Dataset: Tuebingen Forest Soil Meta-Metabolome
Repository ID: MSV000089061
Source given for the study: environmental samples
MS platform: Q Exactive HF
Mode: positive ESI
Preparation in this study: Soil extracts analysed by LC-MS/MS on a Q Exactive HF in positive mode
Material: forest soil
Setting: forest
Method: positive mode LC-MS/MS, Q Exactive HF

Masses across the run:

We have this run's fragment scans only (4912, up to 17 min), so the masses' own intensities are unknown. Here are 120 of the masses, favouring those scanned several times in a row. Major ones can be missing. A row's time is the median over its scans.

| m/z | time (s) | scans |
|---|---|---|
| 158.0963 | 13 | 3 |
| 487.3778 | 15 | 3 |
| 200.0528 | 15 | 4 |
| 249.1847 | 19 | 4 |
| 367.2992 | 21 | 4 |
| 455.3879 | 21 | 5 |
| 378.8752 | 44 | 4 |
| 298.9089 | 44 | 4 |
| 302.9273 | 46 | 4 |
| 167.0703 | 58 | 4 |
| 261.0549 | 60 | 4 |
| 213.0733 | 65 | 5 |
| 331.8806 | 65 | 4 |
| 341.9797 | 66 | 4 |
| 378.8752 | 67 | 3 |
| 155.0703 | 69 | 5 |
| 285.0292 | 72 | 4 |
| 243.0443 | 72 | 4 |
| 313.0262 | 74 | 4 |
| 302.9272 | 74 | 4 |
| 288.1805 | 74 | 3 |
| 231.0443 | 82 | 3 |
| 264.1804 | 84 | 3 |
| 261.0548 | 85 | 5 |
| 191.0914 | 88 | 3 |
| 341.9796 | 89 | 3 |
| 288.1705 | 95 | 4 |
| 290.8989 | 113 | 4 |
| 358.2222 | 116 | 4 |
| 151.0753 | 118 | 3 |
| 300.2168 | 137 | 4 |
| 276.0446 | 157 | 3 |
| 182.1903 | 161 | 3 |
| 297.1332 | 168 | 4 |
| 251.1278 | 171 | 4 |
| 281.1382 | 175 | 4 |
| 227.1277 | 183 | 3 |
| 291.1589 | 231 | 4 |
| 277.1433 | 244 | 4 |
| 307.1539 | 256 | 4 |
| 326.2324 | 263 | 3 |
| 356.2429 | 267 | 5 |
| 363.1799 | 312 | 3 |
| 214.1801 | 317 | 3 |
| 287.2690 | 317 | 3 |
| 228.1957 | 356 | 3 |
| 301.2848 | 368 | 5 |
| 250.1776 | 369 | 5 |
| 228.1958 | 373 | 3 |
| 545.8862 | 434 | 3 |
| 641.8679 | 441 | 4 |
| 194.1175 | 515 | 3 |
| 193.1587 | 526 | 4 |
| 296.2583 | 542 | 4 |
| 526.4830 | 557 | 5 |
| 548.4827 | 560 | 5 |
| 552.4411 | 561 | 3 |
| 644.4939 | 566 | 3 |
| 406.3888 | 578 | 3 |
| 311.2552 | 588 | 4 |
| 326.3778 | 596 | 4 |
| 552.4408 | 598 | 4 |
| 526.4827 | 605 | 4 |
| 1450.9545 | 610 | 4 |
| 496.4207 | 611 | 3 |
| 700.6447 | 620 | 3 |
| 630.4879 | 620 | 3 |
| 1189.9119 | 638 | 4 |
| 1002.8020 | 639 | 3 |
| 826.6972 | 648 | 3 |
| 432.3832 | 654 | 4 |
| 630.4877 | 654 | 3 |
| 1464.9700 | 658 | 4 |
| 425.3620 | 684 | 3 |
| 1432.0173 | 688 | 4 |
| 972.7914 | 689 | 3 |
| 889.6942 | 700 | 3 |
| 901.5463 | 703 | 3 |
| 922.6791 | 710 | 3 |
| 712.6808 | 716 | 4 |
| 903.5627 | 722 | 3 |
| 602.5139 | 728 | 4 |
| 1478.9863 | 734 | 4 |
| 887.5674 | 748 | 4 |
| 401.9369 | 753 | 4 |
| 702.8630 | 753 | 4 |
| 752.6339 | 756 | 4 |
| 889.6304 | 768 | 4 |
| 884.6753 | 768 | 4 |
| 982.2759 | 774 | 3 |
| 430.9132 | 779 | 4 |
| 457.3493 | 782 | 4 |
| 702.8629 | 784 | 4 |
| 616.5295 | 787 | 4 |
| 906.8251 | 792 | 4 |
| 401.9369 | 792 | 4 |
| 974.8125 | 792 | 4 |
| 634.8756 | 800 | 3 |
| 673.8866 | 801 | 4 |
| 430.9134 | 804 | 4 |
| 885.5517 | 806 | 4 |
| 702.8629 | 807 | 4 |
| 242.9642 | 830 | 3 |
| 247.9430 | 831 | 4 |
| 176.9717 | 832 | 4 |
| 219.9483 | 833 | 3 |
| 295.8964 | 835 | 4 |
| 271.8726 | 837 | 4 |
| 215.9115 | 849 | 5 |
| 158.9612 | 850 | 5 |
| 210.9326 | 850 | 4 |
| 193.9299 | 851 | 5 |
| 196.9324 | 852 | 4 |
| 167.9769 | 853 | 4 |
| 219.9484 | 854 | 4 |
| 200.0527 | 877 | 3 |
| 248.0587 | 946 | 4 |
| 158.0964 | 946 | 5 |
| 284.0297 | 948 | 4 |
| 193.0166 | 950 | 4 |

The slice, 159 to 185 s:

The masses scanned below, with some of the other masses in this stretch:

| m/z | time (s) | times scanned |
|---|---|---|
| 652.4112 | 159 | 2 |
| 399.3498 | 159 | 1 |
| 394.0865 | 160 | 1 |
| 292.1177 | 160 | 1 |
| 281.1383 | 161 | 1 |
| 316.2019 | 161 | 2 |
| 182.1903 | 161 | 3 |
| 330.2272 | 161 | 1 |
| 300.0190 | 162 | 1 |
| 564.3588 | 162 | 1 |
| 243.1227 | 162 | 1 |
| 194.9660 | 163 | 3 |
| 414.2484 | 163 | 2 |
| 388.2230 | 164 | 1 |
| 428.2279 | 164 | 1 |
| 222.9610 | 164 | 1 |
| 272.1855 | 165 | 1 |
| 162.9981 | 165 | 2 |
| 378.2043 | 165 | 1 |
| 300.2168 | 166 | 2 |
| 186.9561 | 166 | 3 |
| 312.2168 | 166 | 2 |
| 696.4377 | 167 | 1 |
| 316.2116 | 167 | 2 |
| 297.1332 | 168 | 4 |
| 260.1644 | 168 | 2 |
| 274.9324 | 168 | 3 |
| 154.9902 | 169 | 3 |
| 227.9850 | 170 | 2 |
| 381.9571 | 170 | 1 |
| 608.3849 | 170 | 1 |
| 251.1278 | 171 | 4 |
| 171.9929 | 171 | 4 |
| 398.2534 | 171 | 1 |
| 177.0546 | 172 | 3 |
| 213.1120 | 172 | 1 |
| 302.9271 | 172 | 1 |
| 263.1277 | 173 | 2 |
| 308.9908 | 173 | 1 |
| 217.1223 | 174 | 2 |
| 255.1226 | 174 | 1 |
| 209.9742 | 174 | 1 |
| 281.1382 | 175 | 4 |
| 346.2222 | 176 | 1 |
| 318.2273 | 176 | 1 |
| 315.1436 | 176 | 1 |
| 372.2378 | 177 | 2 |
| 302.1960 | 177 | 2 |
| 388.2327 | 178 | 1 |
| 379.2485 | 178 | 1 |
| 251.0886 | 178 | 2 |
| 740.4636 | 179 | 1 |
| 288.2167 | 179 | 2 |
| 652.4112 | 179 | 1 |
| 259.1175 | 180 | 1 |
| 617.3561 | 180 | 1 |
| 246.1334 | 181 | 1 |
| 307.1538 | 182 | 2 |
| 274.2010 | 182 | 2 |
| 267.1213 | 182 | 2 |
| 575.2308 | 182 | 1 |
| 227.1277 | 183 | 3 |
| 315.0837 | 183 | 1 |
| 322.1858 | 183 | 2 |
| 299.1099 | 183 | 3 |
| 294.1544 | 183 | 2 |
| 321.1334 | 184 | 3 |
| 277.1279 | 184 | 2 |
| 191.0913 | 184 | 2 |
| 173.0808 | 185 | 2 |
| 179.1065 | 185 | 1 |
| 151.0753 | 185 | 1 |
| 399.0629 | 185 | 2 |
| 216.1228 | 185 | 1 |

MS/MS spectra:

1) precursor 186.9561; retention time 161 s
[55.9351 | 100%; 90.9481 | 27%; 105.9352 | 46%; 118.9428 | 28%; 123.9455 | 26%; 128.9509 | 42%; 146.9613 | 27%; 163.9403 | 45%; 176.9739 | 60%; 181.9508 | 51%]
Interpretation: Likely inorganic or metal-containing ion. (p = 0.80)

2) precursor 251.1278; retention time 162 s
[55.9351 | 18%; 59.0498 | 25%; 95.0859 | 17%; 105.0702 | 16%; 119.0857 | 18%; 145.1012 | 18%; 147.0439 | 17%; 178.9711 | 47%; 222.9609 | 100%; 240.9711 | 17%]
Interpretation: Ion C14H19O4+, likely [M+H]+ of C14H18O4; structure open. (p = 0.91).
Fragment ions:
59.0498 C3H7O+
95.0859 C7H11+
105.0702 C8H9+
119.0857 C9H11+
145.1012 C11H13+
147.0439 C9H7O2+

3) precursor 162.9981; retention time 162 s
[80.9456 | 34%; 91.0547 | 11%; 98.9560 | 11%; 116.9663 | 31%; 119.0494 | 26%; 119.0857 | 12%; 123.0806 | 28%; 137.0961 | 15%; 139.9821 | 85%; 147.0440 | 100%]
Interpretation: Likely inorganic or metal-containing ion. This scan alone may not settle the call. (p = 0.78)

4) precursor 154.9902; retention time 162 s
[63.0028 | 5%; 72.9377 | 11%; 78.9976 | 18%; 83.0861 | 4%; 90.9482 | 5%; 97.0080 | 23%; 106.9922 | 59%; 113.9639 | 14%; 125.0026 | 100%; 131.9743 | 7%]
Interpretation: Probably not a sample metabolite as such: iron adduct ion, FeC4H7N2O+. This scan alone may not settle the call. (p = 0.89)

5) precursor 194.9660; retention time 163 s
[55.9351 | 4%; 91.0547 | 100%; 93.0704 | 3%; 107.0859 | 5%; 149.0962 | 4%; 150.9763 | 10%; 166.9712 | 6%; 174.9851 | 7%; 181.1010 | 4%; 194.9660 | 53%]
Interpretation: Precursor loses CO2 to 150.9763. Formula: undetermined. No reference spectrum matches.

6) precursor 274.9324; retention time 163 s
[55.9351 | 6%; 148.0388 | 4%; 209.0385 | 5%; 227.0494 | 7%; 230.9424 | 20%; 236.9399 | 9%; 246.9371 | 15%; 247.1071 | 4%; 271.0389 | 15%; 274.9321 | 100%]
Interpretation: Precursor loses CO to 246.9371, CO2 to 230.9424. Formula: undetermined. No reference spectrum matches.

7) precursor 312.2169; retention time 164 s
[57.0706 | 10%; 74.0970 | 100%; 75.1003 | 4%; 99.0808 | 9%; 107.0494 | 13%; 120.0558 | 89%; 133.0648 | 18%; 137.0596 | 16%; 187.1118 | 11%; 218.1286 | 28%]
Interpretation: Best ion formula, uncertain: C17H30NO4+. (p = 0.84).
Fragment ions:
57.0706 C4H9+
99.0808 C6H11O+
107.0494 C7H7O+
133.0648 C9H9O+
137.0596 C8H9O2+

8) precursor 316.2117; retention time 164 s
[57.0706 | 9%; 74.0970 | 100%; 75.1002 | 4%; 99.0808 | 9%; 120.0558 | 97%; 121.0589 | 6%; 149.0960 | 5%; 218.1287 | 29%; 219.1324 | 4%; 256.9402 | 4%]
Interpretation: Best ion formula, uncertain: C16H30NO5+.

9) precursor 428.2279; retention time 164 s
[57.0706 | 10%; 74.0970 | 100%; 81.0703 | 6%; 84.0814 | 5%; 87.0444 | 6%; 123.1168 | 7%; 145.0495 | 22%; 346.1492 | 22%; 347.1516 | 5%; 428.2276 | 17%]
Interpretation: Fragments with one fitting formula: 145.0495 C6H9O4+, 123.1168 C9H15+, 87.0444 C4H7O2+, 81.0703 C6H9+, 74.0970 C4H12N+. Candidate ion formulas, none certain: C21H34NO8+, score 0.49. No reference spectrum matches.

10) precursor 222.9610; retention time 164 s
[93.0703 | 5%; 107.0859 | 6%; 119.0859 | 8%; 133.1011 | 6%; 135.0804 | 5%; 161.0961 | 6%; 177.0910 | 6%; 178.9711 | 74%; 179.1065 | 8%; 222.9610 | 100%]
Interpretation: Precursor loses CO2 to 178.9711. Formula: undetermined. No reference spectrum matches.

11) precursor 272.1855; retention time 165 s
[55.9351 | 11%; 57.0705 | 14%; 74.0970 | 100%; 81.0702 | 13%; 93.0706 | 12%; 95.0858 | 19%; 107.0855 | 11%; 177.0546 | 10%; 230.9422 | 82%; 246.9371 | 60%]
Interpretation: Best ion formula, uncertain: C14H26NO4+. (p = 0.57).
Fragment ions:
57.0705 C4H9+
74.0970 C4H12N+
81.0702 C6H9+
93.0706 C7H9+
95.0858 C7H11+
107.0855 C8H11+

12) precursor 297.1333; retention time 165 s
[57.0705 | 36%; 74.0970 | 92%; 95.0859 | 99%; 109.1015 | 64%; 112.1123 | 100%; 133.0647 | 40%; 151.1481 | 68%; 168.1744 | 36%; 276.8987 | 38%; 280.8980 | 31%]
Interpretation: Ion C15H21O6+, likely [M+H]+ of C15H20O6; structure open. This scan alone may not settle the call. (p = 0.88).
Fragment ions:
57.0705 C4H9+
95.0859 C7H11+
109.1015 C8H13+
133.0647 C9H9O+
151.1481 C11H19+

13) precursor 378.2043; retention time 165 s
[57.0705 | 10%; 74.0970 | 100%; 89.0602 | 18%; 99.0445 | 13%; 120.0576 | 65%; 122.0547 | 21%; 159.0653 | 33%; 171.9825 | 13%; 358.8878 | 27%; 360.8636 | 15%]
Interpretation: Fragments with one fitting formula: 159.0653 C7H11O4+, 99.0445 C5H7O2+, 89.0602 C4H9O2+, 74.0970 C4H12N+. Commonly read as 89.0602 (polyethylene glycol unit), though other structures fit. Formula: undetermined. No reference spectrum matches.

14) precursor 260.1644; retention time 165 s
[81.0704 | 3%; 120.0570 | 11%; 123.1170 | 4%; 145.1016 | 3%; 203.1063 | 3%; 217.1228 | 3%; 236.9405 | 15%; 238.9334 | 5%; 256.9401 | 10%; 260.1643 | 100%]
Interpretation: Best ion formula, uncertain: C16H22NO2+. (p = 0.54).
Fragment ions:
81.0704 C6H9+
120.0570 C8H8O+•
123.1170 C9H15+
145.1016 C11H13+
203.1063 C13H15O2+ (C3H7N lost)
217.1228 C14H17O2+ (C2H5N lost)
260.1643 C16H22NO2+ (precursor)

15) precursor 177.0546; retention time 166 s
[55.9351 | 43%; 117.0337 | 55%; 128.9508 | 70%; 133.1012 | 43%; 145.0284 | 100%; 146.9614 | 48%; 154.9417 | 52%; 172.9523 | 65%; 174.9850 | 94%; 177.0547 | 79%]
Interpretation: Best ion formula, uncertain: C10H9O3+. Some main peaks are unassigned, so the spectrum may be mixed.

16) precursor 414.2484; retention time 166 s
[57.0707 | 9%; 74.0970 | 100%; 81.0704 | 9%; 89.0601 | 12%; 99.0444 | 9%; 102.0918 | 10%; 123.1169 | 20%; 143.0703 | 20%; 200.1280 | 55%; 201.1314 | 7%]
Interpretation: Candidate ion formulas, none certain: C21H36NO7+, score 0.82. Assuming C21H36NO7+: assigned ions: 200.1280 C10H18NO3+, 143.0703 C7H11O3+, 123.1169 C9H15+, 99.0444 C5H7O2+, 89.0601 C4H9O2+, 81.0704 C6H9+, 57.0707 C4H9+. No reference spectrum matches.

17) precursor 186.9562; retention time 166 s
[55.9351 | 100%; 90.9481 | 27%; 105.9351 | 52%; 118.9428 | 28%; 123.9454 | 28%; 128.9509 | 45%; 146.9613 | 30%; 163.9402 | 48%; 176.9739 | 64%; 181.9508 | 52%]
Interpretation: Likely inorganic or metal-containing ion. (p = 0.80)

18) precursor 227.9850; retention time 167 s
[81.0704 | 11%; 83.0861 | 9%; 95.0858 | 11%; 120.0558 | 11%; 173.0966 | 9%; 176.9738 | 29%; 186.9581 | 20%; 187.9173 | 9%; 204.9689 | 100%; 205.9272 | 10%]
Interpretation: Formula: undetermined. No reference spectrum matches.

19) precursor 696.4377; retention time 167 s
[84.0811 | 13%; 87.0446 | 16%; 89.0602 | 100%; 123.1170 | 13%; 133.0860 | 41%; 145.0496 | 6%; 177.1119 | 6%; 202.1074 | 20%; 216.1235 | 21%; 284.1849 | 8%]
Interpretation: Composition C30H66NO16+; not identified further. (p = 0.99). Likely class: Organooxygen compounds.
Fragment ions:
87.0446 C4H7O2+
89.0602 C4H9O2+
123.1170 C9H15+
145.0496 C6H9O4+
177.1119 C8H17O4+
202.1074 C9H16NO4+
216.1235 C10H18NO4+

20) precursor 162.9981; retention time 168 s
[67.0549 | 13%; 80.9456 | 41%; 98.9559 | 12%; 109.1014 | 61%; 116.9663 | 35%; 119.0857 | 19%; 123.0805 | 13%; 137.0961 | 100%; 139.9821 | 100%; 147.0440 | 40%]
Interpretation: Likely inorganic or metal-containing ion. This scan alone may not settle the call. (p = 0.78)

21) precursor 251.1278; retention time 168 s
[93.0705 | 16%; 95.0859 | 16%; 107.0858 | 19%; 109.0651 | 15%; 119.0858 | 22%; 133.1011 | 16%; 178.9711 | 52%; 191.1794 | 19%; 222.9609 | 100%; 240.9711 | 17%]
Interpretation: Ion C14H19O4+, likely [M+H]+ of C14H18O4; structure open. (p = 0.88).
Fragment ions:
93.0705 C7H9+
95.0859 C7H11+
107.0858 C8H11+
109.0651 C7H9O+
119.0858 C9H11+

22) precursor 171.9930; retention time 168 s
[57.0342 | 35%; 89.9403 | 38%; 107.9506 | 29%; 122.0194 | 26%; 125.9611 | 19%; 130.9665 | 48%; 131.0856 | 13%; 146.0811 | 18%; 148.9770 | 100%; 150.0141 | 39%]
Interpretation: Probably not a sample metabolite as such: iron adduct ion, FeC4H8N2O2+. This scan alone may not settle the call. (p = 0.92)

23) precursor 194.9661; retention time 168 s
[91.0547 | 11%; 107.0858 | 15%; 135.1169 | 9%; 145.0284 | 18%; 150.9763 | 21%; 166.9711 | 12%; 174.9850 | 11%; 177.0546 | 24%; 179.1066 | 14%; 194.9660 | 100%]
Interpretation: Precursor loses CO to 166.9711, CO2 to 150.9763. Formula: undetermined. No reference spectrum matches.

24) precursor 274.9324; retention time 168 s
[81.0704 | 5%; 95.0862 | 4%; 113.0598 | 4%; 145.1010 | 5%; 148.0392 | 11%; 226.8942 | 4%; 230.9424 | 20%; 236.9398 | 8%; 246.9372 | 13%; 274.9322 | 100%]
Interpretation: Precursor loses CO to 246.9372, CO2 to 230.9424. Formula: undetermined. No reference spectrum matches.

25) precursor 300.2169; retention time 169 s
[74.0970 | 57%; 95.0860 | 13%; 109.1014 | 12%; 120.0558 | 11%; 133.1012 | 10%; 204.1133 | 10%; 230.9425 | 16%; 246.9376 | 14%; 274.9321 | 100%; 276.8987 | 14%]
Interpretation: Composition C16H30NO4+; not identified further. Some main peaks are unassigned, so the spectrum may be mixed.

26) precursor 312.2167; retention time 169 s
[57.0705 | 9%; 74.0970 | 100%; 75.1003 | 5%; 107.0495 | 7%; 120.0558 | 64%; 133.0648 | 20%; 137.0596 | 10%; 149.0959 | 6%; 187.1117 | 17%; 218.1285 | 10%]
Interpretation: Best ion formula, uncertain: C17H30NO4+. (p = 0.84).
Fragment ions:
57.0705 C4H9+
107.0495 C7H7O+
133.0648 C9H9O+
137.0596 C8H9O2+
149.0959 C10H13O+

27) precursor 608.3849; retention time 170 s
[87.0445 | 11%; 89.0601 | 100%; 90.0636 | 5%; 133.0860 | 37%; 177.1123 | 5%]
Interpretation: Formula C26H54O14, ion [M+NH4]+. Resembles HO-PEG13-OH (OCCOCCOCCOCCOCCOCCOCCOCCOCCOCCOCCOCCOCCO) but not peak for peak; possibly an isomer.
Fragment ions:
87.0445 C4H7O2+
89.0601 C4H9O2+
177.1123 C8H17O4+

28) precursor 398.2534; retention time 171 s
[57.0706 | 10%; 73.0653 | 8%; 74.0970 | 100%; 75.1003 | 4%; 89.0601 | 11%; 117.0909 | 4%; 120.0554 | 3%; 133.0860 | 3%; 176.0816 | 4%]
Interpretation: Best ion formula, uncertain: C21H36NO6+. Another ion of the same compound would help confirm this. (p = 0.87).
Fragment ions:
57.0706 C4H9+
73.0653 C4H9O+
74.0970 C4H12N+
117.0909 C6H13O2+

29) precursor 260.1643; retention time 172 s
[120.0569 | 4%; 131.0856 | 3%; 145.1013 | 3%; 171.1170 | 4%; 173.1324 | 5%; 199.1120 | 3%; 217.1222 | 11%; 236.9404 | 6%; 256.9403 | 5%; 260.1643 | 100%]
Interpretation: Composition C16H22NO2+; not identified further. (p = 0.99).
Fragment ions:
120.0569 C8H8O+•
131.0856 C10H11+
145.1013 C11H13+
171.1170 C13H15+ (C3H7NO2 lost)
173.1324 C13H17+ (C3H5NO2 lost)
199.1120 C14H15O+ (C2H7NO lost)
217.1222 C14H17O2+ (C2H5N lost)
260.1643 C16H22NO2+ (precursor)

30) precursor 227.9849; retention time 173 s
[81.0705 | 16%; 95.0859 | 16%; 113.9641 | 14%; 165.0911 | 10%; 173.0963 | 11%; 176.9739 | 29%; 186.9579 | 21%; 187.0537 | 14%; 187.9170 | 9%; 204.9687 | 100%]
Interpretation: Formula: undetermined. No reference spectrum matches.

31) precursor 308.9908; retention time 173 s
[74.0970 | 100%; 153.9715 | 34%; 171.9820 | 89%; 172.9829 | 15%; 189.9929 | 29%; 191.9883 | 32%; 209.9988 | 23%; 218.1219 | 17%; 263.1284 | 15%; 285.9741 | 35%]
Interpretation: Fragments with one fitting formula: 74.0970 C4H12N+. Formula: undetermined. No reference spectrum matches.

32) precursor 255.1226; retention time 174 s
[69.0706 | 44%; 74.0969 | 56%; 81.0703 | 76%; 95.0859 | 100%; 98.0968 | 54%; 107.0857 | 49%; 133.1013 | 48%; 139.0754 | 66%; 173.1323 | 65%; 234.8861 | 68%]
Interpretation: Ion C13H19O5+, likely [M+H]+ of C13H18O5; structure open. (p = 0.92).
Ranked candidates for C13H18O5 [M+H]+:
CC12CCC3CCCC4CC(=O)OC(O1)C34OO2 0.15
CC1CCC2CC(=O)OC3OC4CCC1C23OO4 0.08
CC1=C2C(=O)OC3(CCCC3)C2(O)OOC1(C)C 0.07
Striatisporin A, CC(C=CC=C(C)C(O)C(C)C(=O)O)=CC(=O)O 0.04
none of these 0.66
Fragment ions:
69.0706 C5H9+
81.0703 C6H9+
95.0859 C7H11+
107.0857 C8H11+
139.0754 C8H11O2+

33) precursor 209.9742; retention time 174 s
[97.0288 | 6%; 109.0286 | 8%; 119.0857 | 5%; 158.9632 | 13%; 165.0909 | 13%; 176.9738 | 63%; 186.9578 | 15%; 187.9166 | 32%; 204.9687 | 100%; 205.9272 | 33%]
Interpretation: Formula: undetermined. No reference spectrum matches.

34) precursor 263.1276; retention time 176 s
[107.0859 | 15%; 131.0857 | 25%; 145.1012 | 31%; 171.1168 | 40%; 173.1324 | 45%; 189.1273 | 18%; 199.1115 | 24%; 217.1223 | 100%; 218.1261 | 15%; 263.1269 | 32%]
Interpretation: Composition C15H19O4+; not identified further. (p = 1.00).
Fragment ions:
107.0859 C8H11+
131.0857 C10H11+
145.1012 C11H13+
171.1168 C13H15+ (C2H4O4 lost)
173.1324 C13H17+ (C2H2O4 lost)
189.1273 C13H17O+ (C2H2O3 lost)
199.1115 C14H15O+ (CH2O2 + H2O lost)
217.1223 C14H17O2+ (CH2O2 lost)
263.1269 C15H19O4+ (precursor)

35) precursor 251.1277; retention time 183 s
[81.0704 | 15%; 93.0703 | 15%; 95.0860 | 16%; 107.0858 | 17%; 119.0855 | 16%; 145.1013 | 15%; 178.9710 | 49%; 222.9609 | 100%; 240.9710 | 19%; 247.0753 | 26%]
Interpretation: Composition C14H19O4+; not identified further. Some main peaks are unassigned, so the spectrum may be mixed.

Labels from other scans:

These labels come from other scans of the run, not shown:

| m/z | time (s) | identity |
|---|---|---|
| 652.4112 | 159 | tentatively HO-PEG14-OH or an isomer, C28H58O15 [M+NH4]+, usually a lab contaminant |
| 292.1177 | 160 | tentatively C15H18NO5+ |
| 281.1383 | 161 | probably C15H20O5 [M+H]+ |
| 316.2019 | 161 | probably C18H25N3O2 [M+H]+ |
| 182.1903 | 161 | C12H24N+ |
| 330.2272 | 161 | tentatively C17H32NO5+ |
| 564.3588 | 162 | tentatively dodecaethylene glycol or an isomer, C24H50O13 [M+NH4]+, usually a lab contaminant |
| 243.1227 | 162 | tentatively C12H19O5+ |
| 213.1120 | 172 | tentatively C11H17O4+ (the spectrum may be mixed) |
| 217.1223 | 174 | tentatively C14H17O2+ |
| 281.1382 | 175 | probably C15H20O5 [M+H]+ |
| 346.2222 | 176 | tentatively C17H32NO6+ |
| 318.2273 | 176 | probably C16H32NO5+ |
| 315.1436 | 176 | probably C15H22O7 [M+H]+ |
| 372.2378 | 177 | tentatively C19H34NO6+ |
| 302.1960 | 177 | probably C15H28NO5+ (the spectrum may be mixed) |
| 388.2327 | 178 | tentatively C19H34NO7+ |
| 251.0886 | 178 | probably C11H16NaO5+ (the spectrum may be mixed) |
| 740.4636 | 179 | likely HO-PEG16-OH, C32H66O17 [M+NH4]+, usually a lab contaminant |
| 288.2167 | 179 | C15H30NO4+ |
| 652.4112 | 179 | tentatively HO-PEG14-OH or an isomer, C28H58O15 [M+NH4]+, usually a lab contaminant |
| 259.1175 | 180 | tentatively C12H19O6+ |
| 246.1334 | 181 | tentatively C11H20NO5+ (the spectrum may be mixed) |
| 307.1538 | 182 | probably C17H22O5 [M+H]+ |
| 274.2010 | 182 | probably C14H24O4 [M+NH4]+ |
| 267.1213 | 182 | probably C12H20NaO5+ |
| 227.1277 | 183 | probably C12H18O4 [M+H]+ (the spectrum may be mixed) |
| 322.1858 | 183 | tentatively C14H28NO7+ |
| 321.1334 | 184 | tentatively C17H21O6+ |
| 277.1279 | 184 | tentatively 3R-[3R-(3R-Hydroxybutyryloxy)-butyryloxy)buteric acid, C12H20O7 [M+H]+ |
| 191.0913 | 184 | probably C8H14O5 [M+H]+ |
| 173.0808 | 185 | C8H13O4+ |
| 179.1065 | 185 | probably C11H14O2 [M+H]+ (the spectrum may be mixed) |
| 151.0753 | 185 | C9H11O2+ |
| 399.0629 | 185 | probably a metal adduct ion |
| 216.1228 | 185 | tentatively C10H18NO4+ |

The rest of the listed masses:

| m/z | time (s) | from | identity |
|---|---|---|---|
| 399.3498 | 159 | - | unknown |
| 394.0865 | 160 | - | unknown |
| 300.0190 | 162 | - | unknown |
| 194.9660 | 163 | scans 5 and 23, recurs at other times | unknown (perhaps background, or a peak's tail) |
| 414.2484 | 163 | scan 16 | unknown |
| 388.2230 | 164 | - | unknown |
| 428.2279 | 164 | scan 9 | unknown |
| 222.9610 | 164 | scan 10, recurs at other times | unknown (perhaps background, or a peak's tail) |
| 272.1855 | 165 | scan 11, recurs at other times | tentatively C14H26NO4+ (perhaps background, or a peak's tail) |
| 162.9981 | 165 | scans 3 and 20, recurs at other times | probably an inorganic or metal-containing ion (perhaps background, or a peak's tail) |
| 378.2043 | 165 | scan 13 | unknown |
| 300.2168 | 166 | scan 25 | probably C16H30NO4+ (the spectrum may be mixed) |
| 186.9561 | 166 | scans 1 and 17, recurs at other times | probably an inorganic or metal-containing ion (perhaps background, or a peak's tail) |
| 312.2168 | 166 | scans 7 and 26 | tentatively C17H30NO4+ |
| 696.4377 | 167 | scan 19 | C30H66NO16+, in a PEG-type series, so probably a contaminant |
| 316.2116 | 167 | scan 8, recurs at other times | tentatively C16H30NO5+ (perhaps background, or a peak's tail) |
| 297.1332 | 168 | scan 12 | probably C15H20O6 [M+H]+ |
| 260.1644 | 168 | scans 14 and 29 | tentatively C16H22NO2+ |
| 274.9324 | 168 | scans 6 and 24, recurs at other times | unknown (perhaps background, or a peak's tail) |
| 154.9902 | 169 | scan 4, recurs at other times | probably an iron adduct ion (perhaps background, or a peak's tail) |
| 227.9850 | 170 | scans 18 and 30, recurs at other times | unknown (perhaps background, or a peak's tail) |
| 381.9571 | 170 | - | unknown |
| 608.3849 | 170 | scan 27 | tentatively HO-PEG13-OH or an isomer, C26H54O14 [M+NH4]+, usually a lab contaminant |
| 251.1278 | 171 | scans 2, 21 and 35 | probably C14H18O4 [M+H]+ |
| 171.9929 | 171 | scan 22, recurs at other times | probably an iron adduct ion (perhaps background, or a peak's tail) |
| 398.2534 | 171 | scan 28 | tentatively C21H36NO6+ |
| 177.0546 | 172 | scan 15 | tentatively C10H9O3+ (the spectrum may be mixed) |
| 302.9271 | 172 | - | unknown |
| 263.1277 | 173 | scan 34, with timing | probably [M+H-H2O]+ of the molecule that gives 281.1382 (C15H20O5) |
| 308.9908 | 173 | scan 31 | unknown |
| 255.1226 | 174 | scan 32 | probably C13H18O5 [M+H]+ |
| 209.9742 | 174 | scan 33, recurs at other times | unknown (perhaps background, or a peak's tail) |
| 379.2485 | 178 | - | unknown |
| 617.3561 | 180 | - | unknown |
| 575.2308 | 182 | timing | probably [2M+Na]+ of the molecule that gives 277.1279 (C12H20O7) |
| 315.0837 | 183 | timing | probably [M+K]+ of the molecule that gives 277.1279 (C12H20O7) |
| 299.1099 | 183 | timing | probably [M+Na]+ of the molecule that gives 277.1279 (C12H20O7) |
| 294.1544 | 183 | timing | probably [M+NH4]+ of the molecule that gives 277.1279 (C12H20O7) |

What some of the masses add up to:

- At 175 s, 2 masses probably come from one molecule, C15H20O5: 281.1382 [M+H]+ and 263.1277 [M+H-H2O]+.
- At 184 s, 5 masses probably come from one molecule, tentatively 3R-[3R-(3R-Hydroxybutyryloxy)-butyryloxy)buteric acid (C12H20O7): 277.1279 [M+H]+, 299.1099 [M+Na]+, 294.1544 [M+NH4]+, 315.0837 [M+K]+ and 575.2308 [2M+Na]+.